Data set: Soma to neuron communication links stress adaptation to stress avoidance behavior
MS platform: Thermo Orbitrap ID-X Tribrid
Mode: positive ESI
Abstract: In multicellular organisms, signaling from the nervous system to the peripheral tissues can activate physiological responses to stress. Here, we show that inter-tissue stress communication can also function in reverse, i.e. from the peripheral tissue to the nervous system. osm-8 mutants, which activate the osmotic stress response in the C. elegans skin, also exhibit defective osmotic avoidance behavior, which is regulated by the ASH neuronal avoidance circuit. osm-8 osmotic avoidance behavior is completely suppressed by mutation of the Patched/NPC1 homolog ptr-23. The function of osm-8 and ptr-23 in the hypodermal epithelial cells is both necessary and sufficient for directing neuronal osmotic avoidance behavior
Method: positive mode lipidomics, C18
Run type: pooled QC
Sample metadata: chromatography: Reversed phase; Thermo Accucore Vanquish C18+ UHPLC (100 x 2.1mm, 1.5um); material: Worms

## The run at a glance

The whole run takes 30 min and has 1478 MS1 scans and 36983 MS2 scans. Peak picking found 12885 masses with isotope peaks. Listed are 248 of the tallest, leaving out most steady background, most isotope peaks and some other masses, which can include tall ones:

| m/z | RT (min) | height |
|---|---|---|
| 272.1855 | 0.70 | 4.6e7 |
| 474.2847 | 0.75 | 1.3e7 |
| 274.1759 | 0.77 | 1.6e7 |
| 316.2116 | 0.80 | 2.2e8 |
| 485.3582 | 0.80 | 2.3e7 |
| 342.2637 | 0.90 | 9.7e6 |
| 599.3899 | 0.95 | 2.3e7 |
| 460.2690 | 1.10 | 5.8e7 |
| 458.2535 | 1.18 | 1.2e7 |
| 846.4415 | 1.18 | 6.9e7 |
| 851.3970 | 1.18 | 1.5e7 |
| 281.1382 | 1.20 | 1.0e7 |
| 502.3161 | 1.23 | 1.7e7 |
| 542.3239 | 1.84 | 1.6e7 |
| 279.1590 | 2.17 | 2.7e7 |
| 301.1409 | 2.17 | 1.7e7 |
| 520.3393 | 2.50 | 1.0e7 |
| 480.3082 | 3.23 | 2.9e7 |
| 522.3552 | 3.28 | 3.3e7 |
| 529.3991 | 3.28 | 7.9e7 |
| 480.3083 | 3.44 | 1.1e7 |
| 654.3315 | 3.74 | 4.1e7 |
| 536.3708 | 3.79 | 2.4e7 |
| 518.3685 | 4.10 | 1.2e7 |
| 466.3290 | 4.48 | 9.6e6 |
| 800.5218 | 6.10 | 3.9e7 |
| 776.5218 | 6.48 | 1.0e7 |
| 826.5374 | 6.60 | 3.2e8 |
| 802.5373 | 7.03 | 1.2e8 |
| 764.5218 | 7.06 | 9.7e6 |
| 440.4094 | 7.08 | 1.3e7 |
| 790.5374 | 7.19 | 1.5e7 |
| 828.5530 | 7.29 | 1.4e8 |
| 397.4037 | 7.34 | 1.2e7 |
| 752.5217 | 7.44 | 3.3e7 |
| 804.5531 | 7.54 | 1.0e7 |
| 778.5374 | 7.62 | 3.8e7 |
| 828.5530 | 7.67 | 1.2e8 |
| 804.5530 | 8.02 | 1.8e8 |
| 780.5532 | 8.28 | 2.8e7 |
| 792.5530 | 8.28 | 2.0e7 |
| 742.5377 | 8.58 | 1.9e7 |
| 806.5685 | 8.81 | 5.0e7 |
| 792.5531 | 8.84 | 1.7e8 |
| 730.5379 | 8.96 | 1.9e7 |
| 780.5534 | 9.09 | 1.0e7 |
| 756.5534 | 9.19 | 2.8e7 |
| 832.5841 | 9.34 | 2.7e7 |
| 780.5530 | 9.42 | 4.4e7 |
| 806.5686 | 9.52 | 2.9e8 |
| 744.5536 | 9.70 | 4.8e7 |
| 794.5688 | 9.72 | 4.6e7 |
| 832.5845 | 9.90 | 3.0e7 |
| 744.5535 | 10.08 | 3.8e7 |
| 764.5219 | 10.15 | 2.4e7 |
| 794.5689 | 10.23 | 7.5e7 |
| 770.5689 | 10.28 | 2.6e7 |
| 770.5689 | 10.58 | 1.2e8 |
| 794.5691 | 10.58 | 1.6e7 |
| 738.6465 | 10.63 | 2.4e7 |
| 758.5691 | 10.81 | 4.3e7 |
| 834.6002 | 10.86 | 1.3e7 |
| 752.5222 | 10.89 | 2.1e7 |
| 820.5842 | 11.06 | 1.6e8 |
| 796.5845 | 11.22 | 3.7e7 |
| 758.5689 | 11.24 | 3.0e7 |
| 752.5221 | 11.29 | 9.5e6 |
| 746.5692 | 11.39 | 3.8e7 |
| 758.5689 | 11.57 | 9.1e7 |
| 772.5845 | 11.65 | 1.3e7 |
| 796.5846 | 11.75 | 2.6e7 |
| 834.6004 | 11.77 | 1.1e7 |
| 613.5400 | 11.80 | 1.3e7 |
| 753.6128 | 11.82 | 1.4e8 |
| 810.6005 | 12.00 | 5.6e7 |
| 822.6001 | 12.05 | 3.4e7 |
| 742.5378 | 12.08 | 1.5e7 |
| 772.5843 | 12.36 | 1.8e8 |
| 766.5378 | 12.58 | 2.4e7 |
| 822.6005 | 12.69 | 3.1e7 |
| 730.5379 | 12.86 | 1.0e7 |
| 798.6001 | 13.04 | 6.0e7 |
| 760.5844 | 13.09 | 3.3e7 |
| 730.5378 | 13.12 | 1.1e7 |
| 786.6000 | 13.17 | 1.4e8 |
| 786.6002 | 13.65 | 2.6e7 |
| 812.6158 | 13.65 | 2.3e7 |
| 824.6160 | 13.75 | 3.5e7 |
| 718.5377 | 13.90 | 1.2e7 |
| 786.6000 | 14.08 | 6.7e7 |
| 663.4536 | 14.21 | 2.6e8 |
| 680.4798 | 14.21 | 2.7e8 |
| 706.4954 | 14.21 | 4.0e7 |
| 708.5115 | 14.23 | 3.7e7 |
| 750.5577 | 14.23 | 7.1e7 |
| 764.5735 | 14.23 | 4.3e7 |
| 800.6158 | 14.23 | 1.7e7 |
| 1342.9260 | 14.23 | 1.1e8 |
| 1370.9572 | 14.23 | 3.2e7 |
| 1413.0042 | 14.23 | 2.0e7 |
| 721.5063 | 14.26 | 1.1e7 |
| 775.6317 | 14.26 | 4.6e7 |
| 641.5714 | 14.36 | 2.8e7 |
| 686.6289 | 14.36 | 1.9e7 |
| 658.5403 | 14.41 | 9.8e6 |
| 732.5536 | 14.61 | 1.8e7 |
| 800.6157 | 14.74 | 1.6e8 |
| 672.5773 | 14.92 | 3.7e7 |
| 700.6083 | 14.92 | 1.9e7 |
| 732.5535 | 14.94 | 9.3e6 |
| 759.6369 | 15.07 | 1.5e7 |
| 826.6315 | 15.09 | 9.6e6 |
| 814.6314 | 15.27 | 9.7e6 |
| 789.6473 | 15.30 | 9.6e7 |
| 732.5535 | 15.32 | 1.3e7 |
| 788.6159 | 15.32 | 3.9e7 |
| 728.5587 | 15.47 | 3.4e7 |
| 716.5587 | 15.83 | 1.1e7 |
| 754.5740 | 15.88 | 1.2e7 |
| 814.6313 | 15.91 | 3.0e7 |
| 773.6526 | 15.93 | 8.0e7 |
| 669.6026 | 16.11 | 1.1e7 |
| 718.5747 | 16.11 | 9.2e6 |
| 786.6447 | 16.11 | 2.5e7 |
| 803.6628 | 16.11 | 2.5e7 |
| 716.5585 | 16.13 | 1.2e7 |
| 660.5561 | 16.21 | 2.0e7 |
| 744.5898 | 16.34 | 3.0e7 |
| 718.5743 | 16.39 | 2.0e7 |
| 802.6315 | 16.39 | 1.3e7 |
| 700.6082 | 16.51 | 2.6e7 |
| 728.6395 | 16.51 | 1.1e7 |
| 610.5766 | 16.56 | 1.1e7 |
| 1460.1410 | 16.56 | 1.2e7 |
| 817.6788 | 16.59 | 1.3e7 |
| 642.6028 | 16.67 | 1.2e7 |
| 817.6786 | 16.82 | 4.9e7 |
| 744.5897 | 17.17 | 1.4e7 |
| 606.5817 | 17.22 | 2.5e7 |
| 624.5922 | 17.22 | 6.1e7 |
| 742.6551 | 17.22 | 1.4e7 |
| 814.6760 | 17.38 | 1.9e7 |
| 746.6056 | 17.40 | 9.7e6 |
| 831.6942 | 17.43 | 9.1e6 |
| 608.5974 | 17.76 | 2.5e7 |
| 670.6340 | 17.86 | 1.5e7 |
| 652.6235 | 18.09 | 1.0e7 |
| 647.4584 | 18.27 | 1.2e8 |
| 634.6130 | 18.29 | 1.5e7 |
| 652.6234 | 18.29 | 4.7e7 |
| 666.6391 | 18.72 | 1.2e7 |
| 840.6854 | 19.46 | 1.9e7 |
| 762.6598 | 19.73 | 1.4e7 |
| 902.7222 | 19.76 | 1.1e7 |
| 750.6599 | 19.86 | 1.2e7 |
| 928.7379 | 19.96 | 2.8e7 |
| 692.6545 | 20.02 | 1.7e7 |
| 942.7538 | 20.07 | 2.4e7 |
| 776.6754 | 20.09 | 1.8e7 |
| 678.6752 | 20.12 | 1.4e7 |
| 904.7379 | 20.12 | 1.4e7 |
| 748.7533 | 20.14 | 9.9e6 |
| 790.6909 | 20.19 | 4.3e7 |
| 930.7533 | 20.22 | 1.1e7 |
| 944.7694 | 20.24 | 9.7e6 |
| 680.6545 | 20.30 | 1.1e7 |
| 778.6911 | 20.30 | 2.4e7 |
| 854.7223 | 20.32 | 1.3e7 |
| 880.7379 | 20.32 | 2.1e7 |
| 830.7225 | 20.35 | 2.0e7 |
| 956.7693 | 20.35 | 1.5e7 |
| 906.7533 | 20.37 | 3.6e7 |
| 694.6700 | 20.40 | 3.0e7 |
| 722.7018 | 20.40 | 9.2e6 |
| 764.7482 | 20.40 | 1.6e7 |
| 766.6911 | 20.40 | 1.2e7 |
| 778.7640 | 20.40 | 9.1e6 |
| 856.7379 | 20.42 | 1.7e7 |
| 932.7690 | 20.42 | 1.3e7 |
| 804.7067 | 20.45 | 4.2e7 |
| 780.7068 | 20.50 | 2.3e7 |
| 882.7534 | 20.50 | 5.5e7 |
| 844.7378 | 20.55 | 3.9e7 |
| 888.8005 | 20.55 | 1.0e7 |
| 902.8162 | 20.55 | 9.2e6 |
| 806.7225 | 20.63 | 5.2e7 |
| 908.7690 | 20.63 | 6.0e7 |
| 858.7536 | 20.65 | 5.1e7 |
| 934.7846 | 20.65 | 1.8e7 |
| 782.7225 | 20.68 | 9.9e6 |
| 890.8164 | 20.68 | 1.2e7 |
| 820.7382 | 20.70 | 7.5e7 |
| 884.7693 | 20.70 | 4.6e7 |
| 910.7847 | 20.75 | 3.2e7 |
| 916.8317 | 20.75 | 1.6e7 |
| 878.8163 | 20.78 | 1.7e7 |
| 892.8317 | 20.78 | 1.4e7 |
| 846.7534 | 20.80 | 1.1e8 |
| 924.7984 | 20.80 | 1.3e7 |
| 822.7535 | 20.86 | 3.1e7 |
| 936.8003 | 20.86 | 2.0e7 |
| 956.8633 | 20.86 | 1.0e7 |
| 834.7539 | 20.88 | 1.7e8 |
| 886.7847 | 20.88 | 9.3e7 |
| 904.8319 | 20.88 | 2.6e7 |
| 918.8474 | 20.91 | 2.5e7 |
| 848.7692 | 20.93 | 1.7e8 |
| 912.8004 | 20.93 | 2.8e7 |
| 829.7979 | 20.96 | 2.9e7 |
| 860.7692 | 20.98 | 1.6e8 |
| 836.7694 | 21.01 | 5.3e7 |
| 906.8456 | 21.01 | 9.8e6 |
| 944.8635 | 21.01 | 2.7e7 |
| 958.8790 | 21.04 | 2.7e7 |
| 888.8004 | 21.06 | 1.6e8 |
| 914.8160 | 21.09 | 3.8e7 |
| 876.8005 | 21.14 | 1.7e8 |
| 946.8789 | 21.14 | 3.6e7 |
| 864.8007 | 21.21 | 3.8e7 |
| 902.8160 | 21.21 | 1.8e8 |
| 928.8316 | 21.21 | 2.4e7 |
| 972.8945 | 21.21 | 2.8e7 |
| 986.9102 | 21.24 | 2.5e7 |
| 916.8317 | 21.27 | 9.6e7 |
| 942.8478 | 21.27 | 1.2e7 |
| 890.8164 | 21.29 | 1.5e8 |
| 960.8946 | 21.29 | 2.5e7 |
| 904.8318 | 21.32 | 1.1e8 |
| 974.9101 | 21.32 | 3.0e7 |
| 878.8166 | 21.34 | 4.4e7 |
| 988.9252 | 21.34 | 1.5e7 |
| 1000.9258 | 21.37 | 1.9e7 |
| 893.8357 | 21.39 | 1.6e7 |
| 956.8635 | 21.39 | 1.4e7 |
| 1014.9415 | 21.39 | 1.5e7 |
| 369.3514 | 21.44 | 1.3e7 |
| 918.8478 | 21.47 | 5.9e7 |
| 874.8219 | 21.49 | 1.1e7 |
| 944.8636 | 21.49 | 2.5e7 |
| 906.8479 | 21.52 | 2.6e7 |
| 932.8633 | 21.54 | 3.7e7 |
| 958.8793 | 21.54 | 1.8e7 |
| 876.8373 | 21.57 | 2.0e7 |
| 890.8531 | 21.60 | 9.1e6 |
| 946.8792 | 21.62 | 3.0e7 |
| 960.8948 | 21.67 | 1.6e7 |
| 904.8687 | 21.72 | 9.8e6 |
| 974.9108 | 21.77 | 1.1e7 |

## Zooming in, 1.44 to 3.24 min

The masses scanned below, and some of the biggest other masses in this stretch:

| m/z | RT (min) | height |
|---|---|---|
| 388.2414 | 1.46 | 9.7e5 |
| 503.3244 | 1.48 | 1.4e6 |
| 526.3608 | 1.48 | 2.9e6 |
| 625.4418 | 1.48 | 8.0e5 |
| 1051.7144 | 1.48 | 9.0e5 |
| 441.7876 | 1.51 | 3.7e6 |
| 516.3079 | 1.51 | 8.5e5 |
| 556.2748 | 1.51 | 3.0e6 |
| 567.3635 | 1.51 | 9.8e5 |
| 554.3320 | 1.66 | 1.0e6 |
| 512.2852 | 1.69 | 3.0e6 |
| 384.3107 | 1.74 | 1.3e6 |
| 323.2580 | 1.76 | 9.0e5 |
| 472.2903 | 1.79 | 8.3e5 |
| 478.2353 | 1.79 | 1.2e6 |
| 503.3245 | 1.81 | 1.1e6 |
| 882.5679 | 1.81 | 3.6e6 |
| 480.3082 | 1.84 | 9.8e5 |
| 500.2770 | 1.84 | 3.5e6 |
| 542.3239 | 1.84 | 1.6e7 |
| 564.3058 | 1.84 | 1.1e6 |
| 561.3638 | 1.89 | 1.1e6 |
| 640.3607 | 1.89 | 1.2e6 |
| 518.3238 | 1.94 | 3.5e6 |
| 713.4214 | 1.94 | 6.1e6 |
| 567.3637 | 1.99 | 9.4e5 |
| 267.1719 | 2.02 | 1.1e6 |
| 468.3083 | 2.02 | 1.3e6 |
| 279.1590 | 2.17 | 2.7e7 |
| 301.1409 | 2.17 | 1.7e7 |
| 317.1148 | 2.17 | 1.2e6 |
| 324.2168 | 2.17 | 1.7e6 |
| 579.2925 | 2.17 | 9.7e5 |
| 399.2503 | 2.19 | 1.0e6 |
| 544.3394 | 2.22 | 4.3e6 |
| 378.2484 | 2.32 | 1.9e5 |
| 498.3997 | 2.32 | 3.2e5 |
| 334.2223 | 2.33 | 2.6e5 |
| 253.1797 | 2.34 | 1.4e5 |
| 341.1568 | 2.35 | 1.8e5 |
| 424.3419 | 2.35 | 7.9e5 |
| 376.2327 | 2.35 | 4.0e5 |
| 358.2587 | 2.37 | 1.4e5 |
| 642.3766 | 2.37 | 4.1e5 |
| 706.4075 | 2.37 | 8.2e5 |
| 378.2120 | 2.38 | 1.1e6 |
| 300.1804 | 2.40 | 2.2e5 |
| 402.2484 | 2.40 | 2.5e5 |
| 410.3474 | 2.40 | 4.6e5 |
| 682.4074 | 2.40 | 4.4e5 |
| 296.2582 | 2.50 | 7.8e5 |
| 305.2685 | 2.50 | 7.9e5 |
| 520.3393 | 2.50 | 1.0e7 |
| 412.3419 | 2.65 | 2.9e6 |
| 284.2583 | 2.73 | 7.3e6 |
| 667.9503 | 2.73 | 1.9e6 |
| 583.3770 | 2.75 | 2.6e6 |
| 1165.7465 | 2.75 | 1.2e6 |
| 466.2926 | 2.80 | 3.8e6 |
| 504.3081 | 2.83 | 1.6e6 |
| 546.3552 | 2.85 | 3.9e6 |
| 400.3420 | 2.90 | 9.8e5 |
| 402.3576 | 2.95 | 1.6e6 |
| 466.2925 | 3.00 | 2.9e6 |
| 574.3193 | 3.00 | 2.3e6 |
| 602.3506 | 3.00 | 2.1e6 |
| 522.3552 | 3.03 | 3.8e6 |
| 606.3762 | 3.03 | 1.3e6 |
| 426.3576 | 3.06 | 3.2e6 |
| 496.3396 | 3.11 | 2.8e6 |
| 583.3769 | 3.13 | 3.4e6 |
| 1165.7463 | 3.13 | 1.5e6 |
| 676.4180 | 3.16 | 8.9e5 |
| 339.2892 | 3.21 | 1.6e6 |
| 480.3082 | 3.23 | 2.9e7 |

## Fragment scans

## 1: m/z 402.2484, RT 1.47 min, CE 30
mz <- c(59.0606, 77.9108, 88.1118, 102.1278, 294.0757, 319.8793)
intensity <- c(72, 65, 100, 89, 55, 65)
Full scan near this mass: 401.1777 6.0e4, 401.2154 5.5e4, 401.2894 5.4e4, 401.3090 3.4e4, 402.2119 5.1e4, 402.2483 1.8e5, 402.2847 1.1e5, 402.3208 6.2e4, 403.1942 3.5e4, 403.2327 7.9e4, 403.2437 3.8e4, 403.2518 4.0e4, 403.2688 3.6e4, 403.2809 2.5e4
Ion formula probably C20H36NO7+. This ion alone may not settle the call. Much of the strong signal is not assigned to this ion. The spectrum may be mixed.

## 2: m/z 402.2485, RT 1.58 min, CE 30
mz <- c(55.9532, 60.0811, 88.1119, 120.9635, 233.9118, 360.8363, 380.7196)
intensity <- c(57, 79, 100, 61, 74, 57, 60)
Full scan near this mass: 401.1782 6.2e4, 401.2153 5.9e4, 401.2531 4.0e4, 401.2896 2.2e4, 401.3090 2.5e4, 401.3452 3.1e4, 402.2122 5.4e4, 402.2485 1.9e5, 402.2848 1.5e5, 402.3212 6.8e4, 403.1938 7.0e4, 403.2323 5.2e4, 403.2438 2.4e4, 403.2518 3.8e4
Ion formula probably C20H36NO7+. This ion alone may not settle the call. Much of the strong signal is not assigned to this ion. The spectrum may be mixed.

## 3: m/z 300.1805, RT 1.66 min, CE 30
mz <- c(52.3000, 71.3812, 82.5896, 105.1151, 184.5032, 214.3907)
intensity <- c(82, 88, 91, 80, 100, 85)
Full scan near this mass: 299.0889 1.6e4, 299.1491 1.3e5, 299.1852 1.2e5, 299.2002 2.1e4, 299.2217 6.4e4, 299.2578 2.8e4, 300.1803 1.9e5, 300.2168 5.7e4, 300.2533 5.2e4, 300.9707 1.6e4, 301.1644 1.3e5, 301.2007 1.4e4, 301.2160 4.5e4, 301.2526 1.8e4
Ion formula probably C15H26NO5+. A better scan would help confirm this. Much of the strong signal is not assigned to this ion.

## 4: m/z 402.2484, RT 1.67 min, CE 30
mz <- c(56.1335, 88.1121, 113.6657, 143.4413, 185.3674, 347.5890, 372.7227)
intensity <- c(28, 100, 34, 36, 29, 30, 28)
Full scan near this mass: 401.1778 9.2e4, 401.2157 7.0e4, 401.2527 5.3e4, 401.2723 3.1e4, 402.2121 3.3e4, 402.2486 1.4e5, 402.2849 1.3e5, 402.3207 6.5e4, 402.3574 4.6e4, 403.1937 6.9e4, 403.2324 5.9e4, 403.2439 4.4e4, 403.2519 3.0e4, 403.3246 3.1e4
Ion formula probably C20H36NO7+. A better scan would help confirm this. Much of the strong signal is not assigned to this ion. The spectrum may be mixed.

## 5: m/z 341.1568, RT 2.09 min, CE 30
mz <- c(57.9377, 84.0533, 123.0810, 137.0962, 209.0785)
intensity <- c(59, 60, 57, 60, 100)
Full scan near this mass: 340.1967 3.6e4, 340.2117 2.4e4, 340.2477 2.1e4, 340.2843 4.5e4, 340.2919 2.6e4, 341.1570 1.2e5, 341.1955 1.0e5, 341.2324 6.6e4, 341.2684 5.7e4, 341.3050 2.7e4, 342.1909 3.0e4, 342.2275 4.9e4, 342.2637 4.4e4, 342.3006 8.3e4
Ion formula probably C15H26NaO7+. This ion alone may not settle the call. The spectrum may be mixed.
Fragment ions:
123.0810 C8H11O+
137.0962 C9H13O+
209.0785 C9H14NaO4+ loss of C6H12O3

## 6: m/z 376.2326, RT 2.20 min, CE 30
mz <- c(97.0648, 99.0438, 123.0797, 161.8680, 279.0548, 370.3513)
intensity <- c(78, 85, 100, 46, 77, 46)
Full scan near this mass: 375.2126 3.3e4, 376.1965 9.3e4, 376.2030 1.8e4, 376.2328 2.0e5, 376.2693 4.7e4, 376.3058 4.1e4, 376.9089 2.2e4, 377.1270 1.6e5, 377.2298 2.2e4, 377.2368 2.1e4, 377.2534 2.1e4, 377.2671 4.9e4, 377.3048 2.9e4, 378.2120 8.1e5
Ion formula probably C18H34NO7+. A better scan would help confirm this. The spectrum may be mixed.
Fragment ions:
97.0648 C6H9O+
99.0438 C5H7O2+
123.0797 C8H11O+

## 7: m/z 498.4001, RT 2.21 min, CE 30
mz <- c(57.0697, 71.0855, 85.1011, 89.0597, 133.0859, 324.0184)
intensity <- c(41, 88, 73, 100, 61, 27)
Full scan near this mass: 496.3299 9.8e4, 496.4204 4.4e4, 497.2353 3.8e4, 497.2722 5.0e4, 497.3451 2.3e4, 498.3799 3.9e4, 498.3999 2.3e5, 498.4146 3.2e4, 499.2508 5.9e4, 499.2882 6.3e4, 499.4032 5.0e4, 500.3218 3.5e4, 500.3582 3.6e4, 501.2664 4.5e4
Tentatively CCCCCCCCCCCOCCOCCOCCOCCOCCOCCOCCO or a related isomer (C25H52O8, [M+NH4]+). Class: Organooxygen compounds.
Fragment ions:
57.0697 C4H9+
71.0855 C5H11+
85.1011 C6H13+
89.0597 C4H9O2+
133.0859 C6H13O3+

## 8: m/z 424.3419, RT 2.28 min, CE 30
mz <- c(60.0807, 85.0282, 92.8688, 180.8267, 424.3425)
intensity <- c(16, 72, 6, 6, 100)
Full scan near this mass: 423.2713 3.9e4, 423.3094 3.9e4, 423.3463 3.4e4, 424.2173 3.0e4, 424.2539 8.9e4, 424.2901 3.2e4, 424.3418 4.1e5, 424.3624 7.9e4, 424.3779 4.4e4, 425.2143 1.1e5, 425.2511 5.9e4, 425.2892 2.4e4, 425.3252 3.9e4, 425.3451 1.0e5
Composition C25H46NO4+; not identified further. Class: Fatty Acyls.
Fragment ions:
60.0807 C3H10N+
85.0282 C4H5O2+
424.3425 C25H46NO4+ precursor

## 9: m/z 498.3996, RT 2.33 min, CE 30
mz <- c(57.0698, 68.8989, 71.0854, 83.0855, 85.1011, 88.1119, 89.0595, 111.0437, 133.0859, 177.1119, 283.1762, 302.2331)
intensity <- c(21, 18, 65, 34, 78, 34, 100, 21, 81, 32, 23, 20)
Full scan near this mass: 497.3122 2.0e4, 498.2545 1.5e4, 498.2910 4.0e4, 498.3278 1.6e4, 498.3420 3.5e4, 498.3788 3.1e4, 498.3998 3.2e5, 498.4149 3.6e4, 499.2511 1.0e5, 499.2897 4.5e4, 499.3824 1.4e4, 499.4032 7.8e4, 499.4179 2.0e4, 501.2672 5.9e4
Composition C25H56NO8+; not identified further. Class: Organooxygen compounds.
Fragment ions:
57.0698 C4H9+
71.0854 C5H11+
83.0855 C6H11+
85.1011 C6H13+
89.0595 C4H9O2+
111.0437 C6H7O2+
133.0859 C6H13O3+
177.1119 C8H17O4+

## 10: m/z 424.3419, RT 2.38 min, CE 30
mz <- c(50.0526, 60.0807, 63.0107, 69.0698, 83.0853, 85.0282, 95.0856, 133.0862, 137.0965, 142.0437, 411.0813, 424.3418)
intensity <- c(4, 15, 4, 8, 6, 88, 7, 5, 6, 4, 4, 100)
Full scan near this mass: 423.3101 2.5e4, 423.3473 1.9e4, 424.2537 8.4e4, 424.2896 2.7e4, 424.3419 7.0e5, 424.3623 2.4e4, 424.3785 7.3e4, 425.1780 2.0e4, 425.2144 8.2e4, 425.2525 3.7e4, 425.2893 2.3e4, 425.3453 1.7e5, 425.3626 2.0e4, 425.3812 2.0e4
Composition C25H46NO4+; not identified further. Class: Fatty Acyls.
Fragment ions:
60.0807 C3H10N+
69.0698 C5H9+
83.0853 C6H11+
85.0282 C4H5O2+
95.0856 C7H11+
137.0965 C9H13O+
424.3418 C25H46NO4+ precursor

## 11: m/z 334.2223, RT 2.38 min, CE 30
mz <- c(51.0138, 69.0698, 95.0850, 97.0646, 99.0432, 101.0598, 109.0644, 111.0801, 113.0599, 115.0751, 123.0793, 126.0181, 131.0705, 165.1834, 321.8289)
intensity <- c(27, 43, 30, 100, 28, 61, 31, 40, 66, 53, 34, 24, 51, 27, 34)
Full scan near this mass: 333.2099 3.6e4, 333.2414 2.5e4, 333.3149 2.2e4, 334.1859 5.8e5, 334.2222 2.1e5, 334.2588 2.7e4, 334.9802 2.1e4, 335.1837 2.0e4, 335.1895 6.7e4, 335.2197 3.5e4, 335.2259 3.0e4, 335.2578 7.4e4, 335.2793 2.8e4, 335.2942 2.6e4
Composition C16H32NO6+; not identified further.
Fragment ions:
69.0698 C5H9+
95.0850 C7H11+
97.0646 C6H9O+
99.0432 C5H7O2+
101.0598 C5H9O2+
109.0644 C7H9O+
111.0801 C7H11O+
113.0599 C6H9O2+
115.0751 C6H11O2+
123.0793 C8H11O+
131.0705 C6H11O3+

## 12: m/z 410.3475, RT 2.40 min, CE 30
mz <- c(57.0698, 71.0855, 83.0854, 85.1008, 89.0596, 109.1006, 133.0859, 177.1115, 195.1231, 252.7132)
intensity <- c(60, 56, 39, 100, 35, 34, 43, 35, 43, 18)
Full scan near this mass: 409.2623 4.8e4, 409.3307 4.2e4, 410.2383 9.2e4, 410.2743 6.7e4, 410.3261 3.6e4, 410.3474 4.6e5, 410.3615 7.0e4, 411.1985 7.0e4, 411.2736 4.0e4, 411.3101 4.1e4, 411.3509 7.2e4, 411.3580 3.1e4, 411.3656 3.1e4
Ion C21H48NO6+, likely [M+NH4]+ of C21H44O6; structure open. Class: Organooxygen compounds.
Possible structures for C21H44O6 [M+NH4]+ (probability):
CCCCCCCCCCOCC(C)OCCOCCOCCOCCO (in silico), p=9%
CCCCCCCCCCOCCCOCCOCCOCCOCCO (in silico), p=5%
something else, p=86%
Fragment ions:
57.0698 C4H9+
71.0855 C5H11+
83.0854 C6H11+
85.1008 C6H13+
109.1006 C8H13+
195.1231 C8H19O5+

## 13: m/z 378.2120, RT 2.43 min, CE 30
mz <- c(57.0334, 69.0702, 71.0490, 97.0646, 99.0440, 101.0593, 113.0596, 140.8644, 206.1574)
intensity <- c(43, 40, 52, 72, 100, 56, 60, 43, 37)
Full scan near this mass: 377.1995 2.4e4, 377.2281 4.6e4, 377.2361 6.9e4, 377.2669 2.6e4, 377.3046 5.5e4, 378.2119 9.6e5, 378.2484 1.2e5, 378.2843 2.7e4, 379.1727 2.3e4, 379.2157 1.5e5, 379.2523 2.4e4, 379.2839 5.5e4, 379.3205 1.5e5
Ion C17H32NO8+, likely [M+NH4]+ of C17H28O8; structure open.
Possible structures for C17H28O8 [M+NH4]+ (probability):
C(OCC(COCC1CO1)(COCC1CO1)COCC1CO1)C1CO1, p=28%
CCC(=O)OCC(COC(=O)CC)(COC(=O)CC)COC(=O)CC, p=5%
something else, p=67%
Fragment ions:
57.0334 C3H5O+
69.0702 C5H9+
71.0490 C4H7O+
97.0646 C6H9O+
99.0440 C5H7O2+
101.0593 C5H9O2+
113.0596 C6H9O2+

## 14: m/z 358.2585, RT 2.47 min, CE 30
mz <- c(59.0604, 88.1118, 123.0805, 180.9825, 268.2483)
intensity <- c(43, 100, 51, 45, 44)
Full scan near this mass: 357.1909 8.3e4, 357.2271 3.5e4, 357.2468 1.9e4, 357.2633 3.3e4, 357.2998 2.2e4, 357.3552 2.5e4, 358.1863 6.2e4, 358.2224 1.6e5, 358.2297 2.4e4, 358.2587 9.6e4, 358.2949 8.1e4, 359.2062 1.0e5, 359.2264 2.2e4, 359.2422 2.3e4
Ion formula probably C19H36NO5+. This ion alone may not settle the call. The spectrum may be mixed.
Fragment ions:
88.1118 C5H14N+
123.0805 C8H11O+

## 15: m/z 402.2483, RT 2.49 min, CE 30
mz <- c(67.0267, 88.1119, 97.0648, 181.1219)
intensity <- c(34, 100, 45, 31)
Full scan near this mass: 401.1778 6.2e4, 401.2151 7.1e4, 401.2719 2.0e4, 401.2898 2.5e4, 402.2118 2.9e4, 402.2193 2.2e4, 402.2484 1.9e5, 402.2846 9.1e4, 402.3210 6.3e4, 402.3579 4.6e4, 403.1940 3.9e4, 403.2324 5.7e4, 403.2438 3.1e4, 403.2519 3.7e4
Ion formula probably C20H36NO7+. A better scan would help confirm this. The spectrum may be mixed.
Fragment ions:
88.1119 C5H14N+
97.0648 C6H9O+
181.1219 C11H17O2+

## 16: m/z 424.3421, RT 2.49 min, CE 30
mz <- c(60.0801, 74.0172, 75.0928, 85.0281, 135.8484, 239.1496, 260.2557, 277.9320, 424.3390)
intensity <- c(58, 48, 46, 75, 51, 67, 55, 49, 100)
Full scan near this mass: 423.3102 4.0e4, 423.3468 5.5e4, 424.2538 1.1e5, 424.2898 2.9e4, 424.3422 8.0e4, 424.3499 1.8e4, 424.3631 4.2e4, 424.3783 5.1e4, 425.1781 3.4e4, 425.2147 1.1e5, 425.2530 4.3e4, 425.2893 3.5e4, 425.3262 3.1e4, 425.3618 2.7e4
Ion formula probably C25H46NO4+. The spectrum may be mixed.

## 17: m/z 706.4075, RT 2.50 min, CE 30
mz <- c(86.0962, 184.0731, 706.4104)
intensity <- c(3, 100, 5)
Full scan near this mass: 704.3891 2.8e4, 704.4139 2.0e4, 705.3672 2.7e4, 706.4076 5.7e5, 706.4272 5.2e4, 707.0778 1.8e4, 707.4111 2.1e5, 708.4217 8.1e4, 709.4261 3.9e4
Ion formula probably C38H61NO9P+. This ion alone may not settle the call.
Fragment ions:
184.0731 C5H15NO4P+
706.4104 C38H61NO9P+ precursor

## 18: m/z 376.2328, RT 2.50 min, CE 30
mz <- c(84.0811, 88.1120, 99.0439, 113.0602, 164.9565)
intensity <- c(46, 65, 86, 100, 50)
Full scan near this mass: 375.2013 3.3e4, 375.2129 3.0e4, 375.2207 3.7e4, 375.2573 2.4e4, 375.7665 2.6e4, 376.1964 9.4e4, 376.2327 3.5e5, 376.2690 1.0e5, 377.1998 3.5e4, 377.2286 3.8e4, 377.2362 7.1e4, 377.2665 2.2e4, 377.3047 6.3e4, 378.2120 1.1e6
Ion formula probably C18H34NO7+. A better scan would help confirm this.
Fragment ions:
84.0811 C5H10N+
88.1120 C5H14N+
99.0439 C5H7O2+
113.0602 C6H9O2+

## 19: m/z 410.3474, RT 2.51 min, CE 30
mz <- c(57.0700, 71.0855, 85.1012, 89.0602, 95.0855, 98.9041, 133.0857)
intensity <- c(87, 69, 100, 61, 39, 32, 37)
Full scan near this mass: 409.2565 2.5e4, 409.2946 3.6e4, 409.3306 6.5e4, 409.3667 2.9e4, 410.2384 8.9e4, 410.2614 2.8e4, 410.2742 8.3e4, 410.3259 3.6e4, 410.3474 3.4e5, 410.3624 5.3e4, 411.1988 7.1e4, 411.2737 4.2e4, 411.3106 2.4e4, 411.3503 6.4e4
Tentatively 2-[2-[2-[2-(2-undecoxyethoxy)ethoxy]ethoxy]ethoxy]ethanol, CCCCCCCCCCCOCCOCCOCCOCCOCCO or a related isomer (C21H44O6, [M+NH4]+). Class: Organooxygen compounds.
Fragment ions:
57.0700 C4H9+
71.0855 C5H11+
85.1012 C6H13+
95.0855 C7H11+

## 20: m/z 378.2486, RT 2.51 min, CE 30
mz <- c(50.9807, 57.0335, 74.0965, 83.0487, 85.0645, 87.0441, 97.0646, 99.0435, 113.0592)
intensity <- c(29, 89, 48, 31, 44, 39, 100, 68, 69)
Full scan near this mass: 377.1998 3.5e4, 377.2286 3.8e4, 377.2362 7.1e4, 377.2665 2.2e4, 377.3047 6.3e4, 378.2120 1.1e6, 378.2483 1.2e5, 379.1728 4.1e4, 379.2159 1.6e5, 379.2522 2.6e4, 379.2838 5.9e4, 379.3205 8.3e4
Ion formula probably C18H36NO7+. The spectrum may be mixed.
Fragment ions:
57.0335 C3H5O+
83.0487 C5H7O+
85.0645 C5H9O+
87.0441 C4H7O2+
97.0646 C6H9O+
99.0435 C5H7O2+
113.0592 C6H9O2+

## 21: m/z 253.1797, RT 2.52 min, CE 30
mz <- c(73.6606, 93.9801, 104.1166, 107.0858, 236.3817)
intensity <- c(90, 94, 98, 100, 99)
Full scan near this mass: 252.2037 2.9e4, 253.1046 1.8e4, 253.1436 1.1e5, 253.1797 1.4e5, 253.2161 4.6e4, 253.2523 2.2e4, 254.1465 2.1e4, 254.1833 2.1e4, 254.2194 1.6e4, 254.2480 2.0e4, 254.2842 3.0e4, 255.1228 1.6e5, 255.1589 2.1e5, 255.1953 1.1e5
Composition C15H25O3+; not identified further. Much of the strong signal is not assigned to this ion. The spectrum may be mixed.

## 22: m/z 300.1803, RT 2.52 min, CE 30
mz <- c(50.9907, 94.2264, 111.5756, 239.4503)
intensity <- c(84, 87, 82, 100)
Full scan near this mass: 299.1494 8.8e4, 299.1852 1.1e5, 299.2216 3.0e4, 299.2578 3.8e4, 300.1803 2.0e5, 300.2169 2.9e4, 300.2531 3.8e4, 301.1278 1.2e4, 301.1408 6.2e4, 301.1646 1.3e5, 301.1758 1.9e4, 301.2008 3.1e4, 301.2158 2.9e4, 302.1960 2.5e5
Ion formula probably C15H26NO5+. A better scan would help confirm this. Much of the strong signal is not assigned to this ion.

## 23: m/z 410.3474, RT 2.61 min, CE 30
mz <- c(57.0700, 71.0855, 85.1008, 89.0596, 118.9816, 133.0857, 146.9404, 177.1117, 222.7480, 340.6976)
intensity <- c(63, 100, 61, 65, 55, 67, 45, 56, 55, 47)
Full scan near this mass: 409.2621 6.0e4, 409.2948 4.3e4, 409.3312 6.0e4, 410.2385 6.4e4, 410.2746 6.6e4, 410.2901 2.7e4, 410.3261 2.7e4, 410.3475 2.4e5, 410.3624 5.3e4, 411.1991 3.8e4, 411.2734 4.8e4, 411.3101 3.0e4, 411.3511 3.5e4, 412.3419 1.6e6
Ion C21H48NO6+, likely [M+NH4]+ of C21H44O6; structure open. The spectrum may be mixed.
Possible structures for C21H44O6 [M+NH4]+ (probability):
2-[2-[2-[2-(2-undecoxyethoxy)ethoxy]ethoxy]ethoxy]ethanol, CCCCCCCCCCCOCCOCCOCCOCCOCCO, p=43%
CCCCCCCCCC(C)OCCOCCOCCOCCOCCO, p=4%
something else, p=53%
Fragment ions:
57.0700 C4H9+
71.0855 C5H11+
85.1008 C6H13+

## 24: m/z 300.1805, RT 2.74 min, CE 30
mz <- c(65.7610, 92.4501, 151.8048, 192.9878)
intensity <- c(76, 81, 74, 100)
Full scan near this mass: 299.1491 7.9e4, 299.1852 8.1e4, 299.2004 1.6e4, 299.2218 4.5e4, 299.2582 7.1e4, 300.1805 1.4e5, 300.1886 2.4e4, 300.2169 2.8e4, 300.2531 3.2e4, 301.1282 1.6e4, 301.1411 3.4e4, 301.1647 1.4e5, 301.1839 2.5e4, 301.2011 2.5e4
Ion formula probably C15H26NO5+. A better scan would help confirm this. Much of the strong signal is not assigned to this ion.

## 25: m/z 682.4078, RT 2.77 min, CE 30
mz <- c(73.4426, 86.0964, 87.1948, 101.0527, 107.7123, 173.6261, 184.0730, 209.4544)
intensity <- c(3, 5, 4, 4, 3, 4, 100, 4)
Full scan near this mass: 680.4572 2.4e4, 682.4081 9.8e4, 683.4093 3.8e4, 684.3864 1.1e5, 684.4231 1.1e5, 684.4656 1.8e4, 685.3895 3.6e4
Probably PS 30:4, C36H62NO10P, as [M+H-H2O]+. A better scan would help confirm this.
Fragment ions:
86.0964 C5H12N+
184.0730 C5H15NO4P+

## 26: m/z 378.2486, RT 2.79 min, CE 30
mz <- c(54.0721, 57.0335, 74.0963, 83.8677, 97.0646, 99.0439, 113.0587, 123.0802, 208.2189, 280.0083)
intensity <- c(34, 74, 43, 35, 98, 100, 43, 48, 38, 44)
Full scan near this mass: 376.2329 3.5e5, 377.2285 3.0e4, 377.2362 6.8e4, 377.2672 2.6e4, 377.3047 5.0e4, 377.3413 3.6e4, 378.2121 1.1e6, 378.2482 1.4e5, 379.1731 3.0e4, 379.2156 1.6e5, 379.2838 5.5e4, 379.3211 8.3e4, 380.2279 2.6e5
Ion formula probably C18H36NO7+. The spectrum may be mixed.
Fragment ions:
57.0335 C3H5O+
97.0646 C6H9O+
99.0439 C5H7O2+
113.0587 C6H9O2+
123.0802 C8H11O+

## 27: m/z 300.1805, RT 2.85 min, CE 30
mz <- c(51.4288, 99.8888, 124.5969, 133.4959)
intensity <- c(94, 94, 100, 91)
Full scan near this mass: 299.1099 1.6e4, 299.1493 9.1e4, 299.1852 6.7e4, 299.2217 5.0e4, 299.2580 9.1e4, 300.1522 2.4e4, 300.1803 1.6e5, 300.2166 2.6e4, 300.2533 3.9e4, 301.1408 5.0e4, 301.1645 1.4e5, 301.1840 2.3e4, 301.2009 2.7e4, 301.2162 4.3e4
Ion formula probably C15H26NO5+. A better scan would help confirm this. Much of the strong signal is not assigned to this ion.

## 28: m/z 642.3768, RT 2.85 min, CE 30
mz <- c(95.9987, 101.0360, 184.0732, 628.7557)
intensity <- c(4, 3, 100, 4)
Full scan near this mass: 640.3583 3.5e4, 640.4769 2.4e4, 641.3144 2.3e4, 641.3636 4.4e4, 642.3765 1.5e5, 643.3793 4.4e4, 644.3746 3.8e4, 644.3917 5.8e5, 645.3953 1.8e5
Ion formula probably C33H57NO9P+. A better scan would help confirm this.
Fragment ions:
184.0732 C5H15NO4P+

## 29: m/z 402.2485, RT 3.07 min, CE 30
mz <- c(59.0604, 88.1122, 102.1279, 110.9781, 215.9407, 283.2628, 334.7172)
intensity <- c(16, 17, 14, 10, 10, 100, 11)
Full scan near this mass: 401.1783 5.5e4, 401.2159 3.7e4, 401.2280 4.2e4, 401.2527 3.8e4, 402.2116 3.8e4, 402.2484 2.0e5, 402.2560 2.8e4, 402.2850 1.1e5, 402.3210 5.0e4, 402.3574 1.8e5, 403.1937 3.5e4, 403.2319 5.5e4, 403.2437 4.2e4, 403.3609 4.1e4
Ion formula probably C20H36NO7+. This ion alone may not settle the call. The spectrum may be mixed.
Fragment ions:
88.1122 C5H14N+
102.1279 C6H16N+
283.2628 C18H35O2+ loss of C2HNO5

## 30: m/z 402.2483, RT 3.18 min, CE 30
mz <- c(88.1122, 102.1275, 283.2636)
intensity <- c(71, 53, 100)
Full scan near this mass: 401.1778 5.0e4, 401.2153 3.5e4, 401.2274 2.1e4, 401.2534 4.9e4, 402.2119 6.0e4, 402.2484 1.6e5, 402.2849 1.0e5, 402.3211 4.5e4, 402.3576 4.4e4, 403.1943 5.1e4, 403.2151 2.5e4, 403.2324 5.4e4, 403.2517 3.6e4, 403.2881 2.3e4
Ion formula probably C20H36NO7+. This ion alone may not settle the call. The spectrum may be mixed.
Fragment ions:
88.1122 C5H14N+
102.1275 C6H16N+

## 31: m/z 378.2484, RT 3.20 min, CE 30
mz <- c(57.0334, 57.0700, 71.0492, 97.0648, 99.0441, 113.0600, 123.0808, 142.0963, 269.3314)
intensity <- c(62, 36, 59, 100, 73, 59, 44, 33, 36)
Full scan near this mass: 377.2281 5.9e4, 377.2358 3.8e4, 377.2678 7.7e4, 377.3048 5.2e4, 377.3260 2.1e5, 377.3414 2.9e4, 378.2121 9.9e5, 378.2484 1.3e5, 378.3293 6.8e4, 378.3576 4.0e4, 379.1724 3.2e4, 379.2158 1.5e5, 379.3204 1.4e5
Ion C18H36NO7+, likely [M+NH4]+ of C18H32O7; structure open. The spectrum may be mixed.
Fragment ions:
57.0334 C3H5O+
57.0700 C4H9+
71.0492 C4H7O+
97.0648 C6H9O+
99.0441 C5H7O2+
113.0600 C6H9O2+
123.0808 C8H11O+

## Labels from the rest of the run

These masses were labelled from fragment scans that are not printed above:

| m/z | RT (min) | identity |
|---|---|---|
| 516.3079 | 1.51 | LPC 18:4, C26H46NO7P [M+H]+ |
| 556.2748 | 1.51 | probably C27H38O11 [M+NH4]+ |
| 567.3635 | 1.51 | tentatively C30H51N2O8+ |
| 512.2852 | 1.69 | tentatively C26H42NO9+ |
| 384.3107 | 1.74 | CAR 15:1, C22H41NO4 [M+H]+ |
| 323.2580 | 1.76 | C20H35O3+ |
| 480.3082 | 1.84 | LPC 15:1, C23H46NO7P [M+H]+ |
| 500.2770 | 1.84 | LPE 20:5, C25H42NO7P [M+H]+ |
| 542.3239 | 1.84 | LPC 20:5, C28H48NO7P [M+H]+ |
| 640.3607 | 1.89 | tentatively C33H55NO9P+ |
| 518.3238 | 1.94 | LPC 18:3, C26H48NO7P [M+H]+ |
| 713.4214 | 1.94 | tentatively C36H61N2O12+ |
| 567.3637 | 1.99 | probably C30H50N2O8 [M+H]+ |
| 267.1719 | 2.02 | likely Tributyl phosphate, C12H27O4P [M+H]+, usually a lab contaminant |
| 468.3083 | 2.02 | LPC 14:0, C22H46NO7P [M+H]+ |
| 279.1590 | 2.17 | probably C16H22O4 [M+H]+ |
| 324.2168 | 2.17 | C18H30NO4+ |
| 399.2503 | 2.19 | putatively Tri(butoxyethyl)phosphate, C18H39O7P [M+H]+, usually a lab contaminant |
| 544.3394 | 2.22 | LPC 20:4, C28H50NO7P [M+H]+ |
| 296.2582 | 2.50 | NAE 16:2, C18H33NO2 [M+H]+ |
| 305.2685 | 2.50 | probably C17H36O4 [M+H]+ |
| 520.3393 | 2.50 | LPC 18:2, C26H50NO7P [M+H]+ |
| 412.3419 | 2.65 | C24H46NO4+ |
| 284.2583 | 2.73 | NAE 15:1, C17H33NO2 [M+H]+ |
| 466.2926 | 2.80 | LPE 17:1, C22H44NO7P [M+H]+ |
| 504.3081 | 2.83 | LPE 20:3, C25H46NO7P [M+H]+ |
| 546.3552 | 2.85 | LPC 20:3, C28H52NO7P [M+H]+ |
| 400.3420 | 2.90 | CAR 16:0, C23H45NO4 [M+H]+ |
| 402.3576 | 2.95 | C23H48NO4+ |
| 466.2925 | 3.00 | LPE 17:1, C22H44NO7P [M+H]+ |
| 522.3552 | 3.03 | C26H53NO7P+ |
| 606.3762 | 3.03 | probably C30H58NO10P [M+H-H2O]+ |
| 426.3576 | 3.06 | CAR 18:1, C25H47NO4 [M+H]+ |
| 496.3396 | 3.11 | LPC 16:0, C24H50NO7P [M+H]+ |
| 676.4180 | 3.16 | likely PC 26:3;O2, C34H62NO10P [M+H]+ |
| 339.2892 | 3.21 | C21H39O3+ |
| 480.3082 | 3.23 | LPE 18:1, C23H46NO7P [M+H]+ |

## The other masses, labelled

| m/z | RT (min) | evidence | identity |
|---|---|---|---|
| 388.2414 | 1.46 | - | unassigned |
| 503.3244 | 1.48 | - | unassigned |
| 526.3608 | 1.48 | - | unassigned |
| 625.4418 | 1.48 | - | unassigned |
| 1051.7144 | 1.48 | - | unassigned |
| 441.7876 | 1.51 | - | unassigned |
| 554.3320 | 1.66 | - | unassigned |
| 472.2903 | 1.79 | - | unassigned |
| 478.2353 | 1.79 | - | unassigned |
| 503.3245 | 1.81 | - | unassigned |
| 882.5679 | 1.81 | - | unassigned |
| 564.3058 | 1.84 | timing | probably [M+Na]+ of the molecule that gives 542.3239 (LPC 20:5) |
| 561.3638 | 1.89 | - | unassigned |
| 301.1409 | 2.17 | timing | probably [M+Na]+ of the molecule that gives 279.1590 (C16H22O4) |
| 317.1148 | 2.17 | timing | probably [M+K]+ of the molecule that gives 279.1590 (C16H22O4) |
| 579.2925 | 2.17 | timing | probably [2M+Na]+ of the molecule that gives 279.1590 (C16H22O4) |
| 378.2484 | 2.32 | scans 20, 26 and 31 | probably C18H32O7 [M+NH4]+ (the spectrum may be mixed) |
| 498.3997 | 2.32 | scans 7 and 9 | tentatively CCCCCCCCCCCOCCOCCOCCOCCOCCOCCOCCO or an isomer, C25H52O8 [M+NH4]+, usually a lab contaminant |
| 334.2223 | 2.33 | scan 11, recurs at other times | C16H32NO6+ (perhaps background, or a peak's tail) |
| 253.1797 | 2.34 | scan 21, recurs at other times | probably C15H25O3+ (the spectrum may be mixed) (perhaps background, or a peak's tail) |
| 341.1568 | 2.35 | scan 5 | tentatively C15H26NaO7+ (the spectrum may be mixed) |
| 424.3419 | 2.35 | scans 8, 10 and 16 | C25H46NO4+ |
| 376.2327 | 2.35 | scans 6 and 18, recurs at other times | tentatively C18H34NO7+ (the spectrum may be mixed) (perhaps background, or a peak's tail) |
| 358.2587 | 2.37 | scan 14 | tentatively C19H36NO5+ (the spectrum may be mixed) |
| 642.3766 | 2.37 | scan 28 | tentatively C33H57NO9P+ |
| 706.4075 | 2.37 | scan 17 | tentatively C38H61NO9P+ |
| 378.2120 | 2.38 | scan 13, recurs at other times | probably C17H28O8 [M+NH4]+ (perhaps background, or a peak's tail) |
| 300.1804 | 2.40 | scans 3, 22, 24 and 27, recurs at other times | tentatively C15H26NO5+ (the spectrum may be mixed) (perhaps background, or a peak's tail) |
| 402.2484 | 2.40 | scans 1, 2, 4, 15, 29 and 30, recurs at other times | tentatively C20H36NO7+ (the spectrum may be mixed) (perhaps background, or a peak's tail) |
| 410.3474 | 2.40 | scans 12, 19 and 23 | tentatively 2-[2-[2-[2-(2-undecoxyethoxy)ethoxy]ethoxy]ethoxy]ethanol or an isomer, C21H44O6 [M+NH4]+, usually a lab contaminant |
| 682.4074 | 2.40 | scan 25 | likely PS 30:4, C36H62NO10P [M+H-H2O]+ |
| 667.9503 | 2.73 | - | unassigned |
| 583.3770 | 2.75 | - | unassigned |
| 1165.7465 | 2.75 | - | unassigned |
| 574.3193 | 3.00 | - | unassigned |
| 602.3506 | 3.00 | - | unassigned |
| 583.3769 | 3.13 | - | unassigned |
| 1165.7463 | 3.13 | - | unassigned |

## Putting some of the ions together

- At 1.84 min, 2 masses probably come from one molecule, LPC 20:5 (C28H48NO7P): 542.3239 [M+H]+ and 564.3058 [M+Na]+.
- At 2.17 min, 4 masses probably come from one molecule, C16H22O4: 279.1590 [M+H]+, 301.1409 [M+Na]+, 317.1148 [M+K]+ and 579.2925 [2M+Na]+.